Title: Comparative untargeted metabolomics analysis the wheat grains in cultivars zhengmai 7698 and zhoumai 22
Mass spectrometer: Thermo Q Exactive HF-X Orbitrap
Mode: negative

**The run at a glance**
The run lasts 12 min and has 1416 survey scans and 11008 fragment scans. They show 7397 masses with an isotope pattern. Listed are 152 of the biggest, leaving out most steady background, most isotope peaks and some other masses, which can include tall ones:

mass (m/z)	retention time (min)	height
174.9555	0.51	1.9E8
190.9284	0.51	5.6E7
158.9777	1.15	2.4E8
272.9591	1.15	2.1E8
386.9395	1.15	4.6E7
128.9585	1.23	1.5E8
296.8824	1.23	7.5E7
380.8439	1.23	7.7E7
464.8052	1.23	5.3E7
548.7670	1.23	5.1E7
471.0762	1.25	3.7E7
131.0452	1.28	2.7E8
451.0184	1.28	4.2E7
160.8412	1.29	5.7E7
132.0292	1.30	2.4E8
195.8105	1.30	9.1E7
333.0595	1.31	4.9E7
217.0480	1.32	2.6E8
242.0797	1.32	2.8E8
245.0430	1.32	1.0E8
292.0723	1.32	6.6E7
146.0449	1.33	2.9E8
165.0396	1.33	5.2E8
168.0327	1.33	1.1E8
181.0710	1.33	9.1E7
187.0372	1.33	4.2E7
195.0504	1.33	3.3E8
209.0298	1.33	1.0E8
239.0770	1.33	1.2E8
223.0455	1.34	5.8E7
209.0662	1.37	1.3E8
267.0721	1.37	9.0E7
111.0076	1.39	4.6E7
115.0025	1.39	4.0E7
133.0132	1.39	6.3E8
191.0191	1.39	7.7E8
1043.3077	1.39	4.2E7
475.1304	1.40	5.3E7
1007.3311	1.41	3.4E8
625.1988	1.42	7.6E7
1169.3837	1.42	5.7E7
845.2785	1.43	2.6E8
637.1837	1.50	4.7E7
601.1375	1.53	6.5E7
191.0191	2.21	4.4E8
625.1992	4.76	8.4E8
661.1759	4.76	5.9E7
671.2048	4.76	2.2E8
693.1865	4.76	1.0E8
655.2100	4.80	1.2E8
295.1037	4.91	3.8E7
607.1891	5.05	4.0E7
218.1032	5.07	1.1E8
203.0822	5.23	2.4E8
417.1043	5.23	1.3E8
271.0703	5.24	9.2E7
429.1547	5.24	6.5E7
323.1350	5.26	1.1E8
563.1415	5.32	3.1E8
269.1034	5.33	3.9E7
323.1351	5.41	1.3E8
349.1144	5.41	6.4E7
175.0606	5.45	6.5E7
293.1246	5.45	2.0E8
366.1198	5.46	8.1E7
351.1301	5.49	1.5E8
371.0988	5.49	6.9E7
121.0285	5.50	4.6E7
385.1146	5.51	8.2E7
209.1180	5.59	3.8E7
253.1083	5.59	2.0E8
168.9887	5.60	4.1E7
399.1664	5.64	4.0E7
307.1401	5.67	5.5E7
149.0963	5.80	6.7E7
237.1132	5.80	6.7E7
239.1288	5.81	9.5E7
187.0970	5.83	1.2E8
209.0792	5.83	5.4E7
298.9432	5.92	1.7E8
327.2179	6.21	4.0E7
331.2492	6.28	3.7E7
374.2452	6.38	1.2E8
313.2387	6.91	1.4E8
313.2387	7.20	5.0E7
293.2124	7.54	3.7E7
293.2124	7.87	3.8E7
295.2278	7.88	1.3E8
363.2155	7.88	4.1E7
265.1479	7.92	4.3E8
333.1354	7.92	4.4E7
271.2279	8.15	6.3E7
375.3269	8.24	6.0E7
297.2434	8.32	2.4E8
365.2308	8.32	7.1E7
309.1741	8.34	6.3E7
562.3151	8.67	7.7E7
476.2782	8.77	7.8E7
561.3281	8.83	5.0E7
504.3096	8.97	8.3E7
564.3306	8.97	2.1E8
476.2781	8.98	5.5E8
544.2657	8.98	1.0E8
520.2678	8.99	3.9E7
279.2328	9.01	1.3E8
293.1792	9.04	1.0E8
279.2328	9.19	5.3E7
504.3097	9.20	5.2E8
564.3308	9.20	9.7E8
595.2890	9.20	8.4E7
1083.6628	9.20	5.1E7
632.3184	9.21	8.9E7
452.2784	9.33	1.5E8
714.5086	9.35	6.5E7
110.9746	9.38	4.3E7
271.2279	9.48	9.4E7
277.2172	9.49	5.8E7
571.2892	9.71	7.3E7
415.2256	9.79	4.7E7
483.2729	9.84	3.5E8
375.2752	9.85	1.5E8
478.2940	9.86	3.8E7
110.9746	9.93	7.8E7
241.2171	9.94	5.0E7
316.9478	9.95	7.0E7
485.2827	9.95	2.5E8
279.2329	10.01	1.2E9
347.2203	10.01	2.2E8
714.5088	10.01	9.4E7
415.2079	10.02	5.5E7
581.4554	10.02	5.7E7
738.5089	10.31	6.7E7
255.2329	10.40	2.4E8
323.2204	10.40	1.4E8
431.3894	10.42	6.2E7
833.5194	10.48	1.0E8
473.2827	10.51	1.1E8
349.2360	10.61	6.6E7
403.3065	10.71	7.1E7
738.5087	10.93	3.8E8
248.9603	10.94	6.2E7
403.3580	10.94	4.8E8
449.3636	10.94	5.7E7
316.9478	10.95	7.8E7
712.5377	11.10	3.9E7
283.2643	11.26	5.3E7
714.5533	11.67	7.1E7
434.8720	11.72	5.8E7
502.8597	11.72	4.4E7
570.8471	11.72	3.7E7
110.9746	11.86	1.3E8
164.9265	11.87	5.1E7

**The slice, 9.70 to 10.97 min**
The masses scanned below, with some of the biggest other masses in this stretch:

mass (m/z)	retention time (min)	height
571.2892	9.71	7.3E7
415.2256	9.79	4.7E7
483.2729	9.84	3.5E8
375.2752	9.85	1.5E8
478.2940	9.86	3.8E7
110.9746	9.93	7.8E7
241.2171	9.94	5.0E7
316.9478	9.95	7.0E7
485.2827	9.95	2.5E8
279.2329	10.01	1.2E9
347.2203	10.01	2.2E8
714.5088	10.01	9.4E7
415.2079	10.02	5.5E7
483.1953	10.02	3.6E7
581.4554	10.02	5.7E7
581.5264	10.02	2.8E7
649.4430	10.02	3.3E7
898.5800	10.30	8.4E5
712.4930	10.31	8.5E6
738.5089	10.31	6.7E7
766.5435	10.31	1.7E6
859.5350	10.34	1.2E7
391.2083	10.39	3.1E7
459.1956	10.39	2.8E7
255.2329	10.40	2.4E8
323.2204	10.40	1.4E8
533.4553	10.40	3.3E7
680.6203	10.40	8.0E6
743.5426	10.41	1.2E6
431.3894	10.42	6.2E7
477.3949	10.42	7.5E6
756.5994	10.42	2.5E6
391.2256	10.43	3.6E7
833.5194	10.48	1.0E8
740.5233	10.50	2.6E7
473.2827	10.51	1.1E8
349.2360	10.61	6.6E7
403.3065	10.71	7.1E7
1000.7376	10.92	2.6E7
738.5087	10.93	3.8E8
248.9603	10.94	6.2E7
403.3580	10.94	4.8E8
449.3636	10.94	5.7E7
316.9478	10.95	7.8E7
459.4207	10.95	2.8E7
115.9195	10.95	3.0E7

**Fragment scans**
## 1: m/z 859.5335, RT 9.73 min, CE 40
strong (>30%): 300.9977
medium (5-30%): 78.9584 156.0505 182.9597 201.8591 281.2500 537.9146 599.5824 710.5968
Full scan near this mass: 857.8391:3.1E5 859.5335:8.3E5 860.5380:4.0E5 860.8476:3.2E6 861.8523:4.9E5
Ion formula probably C45H80O13P-. This scan alone may not settle the call.
Assigned peaks: 78.9584 O3P-

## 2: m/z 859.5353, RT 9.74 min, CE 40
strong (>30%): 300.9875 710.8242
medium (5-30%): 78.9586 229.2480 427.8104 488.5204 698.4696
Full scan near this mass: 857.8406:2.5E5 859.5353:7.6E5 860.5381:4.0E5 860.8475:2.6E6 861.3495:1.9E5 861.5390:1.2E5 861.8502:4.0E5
Ion C45H80O13P-, likely [M-H]- of C45H81O13P; structure open. This scan alone may not settle the call.
Assigned peaks: 78.9586 O3P-

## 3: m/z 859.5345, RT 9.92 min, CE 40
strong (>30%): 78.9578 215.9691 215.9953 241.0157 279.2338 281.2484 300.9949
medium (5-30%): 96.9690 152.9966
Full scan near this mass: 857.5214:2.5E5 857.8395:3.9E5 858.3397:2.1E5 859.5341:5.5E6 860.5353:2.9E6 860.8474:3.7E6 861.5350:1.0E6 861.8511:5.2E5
Ion C45H80O13P-, likely [M-H]- of C45H81O13P; structure open.

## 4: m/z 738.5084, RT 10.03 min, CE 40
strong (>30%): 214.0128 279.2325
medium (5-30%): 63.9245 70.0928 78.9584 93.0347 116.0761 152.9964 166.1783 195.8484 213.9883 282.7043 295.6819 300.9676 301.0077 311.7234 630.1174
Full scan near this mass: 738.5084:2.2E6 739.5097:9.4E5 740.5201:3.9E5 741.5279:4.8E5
A weak lead: PE 36:4, C41H74NO8P, [M-H]-.
Assigned peaks: 93.0347 C6H5O-; 78.9584 O3P-

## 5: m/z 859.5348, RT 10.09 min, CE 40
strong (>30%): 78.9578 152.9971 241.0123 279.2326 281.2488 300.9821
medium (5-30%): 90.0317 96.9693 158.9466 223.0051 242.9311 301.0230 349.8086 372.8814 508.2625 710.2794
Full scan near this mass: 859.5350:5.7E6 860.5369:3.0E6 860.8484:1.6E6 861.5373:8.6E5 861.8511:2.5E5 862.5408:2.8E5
Ion C45H80O13P-, likely [M-H]- of C45H81O13P; structure open.

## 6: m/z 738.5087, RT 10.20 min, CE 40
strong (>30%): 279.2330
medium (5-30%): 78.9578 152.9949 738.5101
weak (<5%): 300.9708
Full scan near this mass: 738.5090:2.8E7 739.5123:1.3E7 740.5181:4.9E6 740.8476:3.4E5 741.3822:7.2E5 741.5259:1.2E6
Ion formula probably C41H73NO8P-. This scan alone may not settle the call.

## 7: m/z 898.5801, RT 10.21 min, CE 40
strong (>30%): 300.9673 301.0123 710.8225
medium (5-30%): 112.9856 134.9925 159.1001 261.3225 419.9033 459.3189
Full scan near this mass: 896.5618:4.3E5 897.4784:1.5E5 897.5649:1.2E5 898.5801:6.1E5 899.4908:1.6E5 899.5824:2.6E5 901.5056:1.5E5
Ion formula probably C46H86NNaO12P-. Another ion of the same compound would help confirm this.

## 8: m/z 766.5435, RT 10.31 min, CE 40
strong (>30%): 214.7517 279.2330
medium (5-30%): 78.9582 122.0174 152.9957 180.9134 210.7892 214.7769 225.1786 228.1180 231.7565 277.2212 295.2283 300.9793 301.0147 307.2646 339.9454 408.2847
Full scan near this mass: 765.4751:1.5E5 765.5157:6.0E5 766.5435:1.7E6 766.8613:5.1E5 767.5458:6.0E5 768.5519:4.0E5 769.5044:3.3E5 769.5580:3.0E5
Composition C43H77NO8P-; not identified further. This scan alone may not settle the call.

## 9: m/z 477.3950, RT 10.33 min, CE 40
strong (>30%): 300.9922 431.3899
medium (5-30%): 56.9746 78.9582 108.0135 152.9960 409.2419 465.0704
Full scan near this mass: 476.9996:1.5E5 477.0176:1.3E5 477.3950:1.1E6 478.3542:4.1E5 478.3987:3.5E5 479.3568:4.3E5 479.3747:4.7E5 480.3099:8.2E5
Ion formula probably C30H53O4-. Another ion of the same compound would help confirm this. Some main peaks are unassigned, so the spectrum may be mixed.

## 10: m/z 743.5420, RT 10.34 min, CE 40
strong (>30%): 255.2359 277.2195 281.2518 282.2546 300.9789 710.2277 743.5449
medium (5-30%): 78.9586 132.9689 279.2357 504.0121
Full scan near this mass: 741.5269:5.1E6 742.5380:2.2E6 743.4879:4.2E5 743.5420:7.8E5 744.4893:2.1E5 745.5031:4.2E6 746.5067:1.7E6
Ion formula probably C41H77NO8P-. What was isolated is the M+1 isotope of that ion.

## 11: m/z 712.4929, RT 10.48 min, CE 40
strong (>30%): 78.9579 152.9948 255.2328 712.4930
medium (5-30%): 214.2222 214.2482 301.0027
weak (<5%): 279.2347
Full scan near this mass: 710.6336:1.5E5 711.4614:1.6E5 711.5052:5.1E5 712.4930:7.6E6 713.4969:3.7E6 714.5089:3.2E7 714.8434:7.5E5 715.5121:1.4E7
Ion C39H71NO8P-, likely [M-H]- of C39H72NO8P; structure open.

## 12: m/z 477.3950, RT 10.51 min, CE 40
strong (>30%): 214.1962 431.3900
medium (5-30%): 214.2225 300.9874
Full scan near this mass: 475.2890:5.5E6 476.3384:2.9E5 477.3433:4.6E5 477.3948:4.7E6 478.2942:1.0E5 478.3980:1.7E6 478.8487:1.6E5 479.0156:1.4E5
Ion formula probably C30H53O4-. Some main peaks are unassigned, so the spectrum may be mixed.

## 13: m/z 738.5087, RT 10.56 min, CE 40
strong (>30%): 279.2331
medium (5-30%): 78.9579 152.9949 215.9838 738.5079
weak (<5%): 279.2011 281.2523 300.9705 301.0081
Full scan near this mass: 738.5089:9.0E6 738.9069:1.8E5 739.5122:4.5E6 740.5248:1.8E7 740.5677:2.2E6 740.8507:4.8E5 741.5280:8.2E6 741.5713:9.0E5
Ion formula probably C39H74NNaO8P-. Another ion of the same compound would help confirm this.

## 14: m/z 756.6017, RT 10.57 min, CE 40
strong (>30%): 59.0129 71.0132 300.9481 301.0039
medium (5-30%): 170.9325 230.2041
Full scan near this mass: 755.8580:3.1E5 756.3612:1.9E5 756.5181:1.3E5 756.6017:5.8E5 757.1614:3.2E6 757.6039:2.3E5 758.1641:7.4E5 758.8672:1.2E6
Ion formula probably C43H82NO9-. This scan alone may not settle the call. The spectrum may be mixed.

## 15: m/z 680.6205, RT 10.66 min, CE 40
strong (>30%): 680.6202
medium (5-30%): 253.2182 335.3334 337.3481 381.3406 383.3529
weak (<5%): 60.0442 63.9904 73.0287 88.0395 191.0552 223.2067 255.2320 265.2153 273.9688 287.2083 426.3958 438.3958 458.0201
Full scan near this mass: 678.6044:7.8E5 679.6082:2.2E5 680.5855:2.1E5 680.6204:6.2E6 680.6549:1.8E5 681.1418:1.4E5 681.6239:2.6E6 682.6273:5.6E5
No confident formula. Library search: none.

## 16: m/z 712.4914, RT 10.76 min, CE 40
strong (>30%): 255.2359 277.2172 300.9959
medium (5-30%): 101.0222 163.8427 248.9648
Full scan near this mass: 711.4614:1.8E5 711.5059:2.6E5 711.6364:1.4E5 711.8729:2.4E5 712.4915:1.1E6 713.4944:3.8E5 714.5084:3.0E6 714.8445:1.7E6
Composition C39H71NO8P-; not identified further. This scan alone may not settle the call.

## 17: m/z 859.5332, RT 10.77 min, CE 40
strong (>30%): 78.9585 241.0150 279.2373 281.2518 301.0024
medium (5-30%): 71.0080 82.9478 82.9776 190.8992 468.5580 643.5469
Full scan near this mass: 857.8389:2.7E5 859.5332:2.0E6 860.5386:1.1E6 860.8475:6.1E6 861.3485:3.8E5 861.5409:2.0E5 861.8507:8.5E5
Composition C45H80O13P-; not identified further. This scan alone may not settle the call. Some main peaks are unassigned, so the spectrum may be mixed.

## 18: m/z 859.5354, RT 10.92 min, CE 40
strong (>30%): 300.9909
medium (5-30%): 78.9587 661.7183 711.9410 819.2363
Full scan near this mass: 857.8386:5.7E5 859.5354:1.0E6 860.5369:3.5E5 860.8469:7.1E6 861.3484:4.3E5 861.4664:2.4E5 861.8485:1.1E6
Ion formula probably C45H80O13P-. This scan alone may not settle the call.

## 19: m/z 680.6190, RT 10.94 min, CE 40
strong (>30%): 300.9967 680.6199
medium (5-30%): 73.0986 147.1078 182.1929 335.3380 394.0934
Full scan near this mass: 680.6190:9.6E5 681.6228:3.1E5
Ion formula probably C42H82NO5-. This scan alone may not settle the call. Some main peaks are unassigned, so the spectrum may be mixed.

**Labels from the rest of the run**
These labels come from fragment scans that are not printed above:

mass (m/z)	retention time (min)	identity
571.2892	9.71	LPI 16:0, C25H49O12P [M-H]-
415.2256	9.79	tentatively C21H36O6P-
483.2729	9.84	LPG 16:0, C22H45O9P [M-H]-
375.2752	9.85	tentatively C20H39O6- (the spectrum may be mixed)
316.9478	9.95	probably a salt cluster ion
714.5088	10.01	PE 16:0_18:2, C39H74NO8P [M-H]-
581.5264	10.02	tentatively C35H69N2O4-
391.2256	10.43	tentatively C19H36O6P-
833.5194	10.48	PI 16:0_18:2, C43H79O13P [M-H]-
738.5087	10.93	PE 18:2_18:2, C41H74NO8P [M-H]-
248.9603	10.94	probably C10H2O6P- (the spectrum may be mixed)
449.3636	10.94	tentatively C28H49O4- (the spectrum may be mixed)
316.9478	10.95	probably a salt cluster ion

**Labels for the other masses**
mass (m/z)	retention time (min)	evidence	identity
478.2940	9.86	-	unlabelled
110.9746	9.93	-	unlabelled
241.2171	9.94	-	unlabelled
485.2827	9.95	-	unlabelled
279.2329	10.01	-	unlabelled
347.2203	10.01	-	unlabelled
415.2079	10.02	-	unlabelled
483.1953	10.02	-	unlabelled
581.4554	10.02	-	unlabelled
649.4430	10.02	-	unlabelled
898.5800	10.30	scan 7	tentatively C46H86NNaO12P-
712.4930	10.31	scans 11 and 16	probably C39H72NO8P [M-H]-
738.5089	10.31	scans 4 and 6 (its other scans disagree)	tentatively PE 36:4, C41H74NO8P [M-H]-
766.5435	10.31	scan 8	probably C43H77NO8P-
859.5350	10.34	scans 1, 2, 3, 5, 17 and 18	probably C45H81O13P [M-H]-
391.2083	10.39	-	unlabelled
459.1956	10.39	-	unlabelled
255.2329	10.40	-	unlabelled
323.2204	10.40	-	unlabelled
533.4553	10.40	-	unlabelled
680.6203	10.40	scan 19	tentatively C42H82NO5- (the spectrum may be mixed)
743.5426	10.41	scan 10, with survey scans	probably an isotope peak of 740.5233
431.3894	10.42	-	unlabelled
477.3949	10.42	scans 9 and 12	tentatively C30H53O4- (the spectrum may be mixed)
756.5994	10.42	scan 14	tentatively C43H82NO9- (the spectrum may be mixed)
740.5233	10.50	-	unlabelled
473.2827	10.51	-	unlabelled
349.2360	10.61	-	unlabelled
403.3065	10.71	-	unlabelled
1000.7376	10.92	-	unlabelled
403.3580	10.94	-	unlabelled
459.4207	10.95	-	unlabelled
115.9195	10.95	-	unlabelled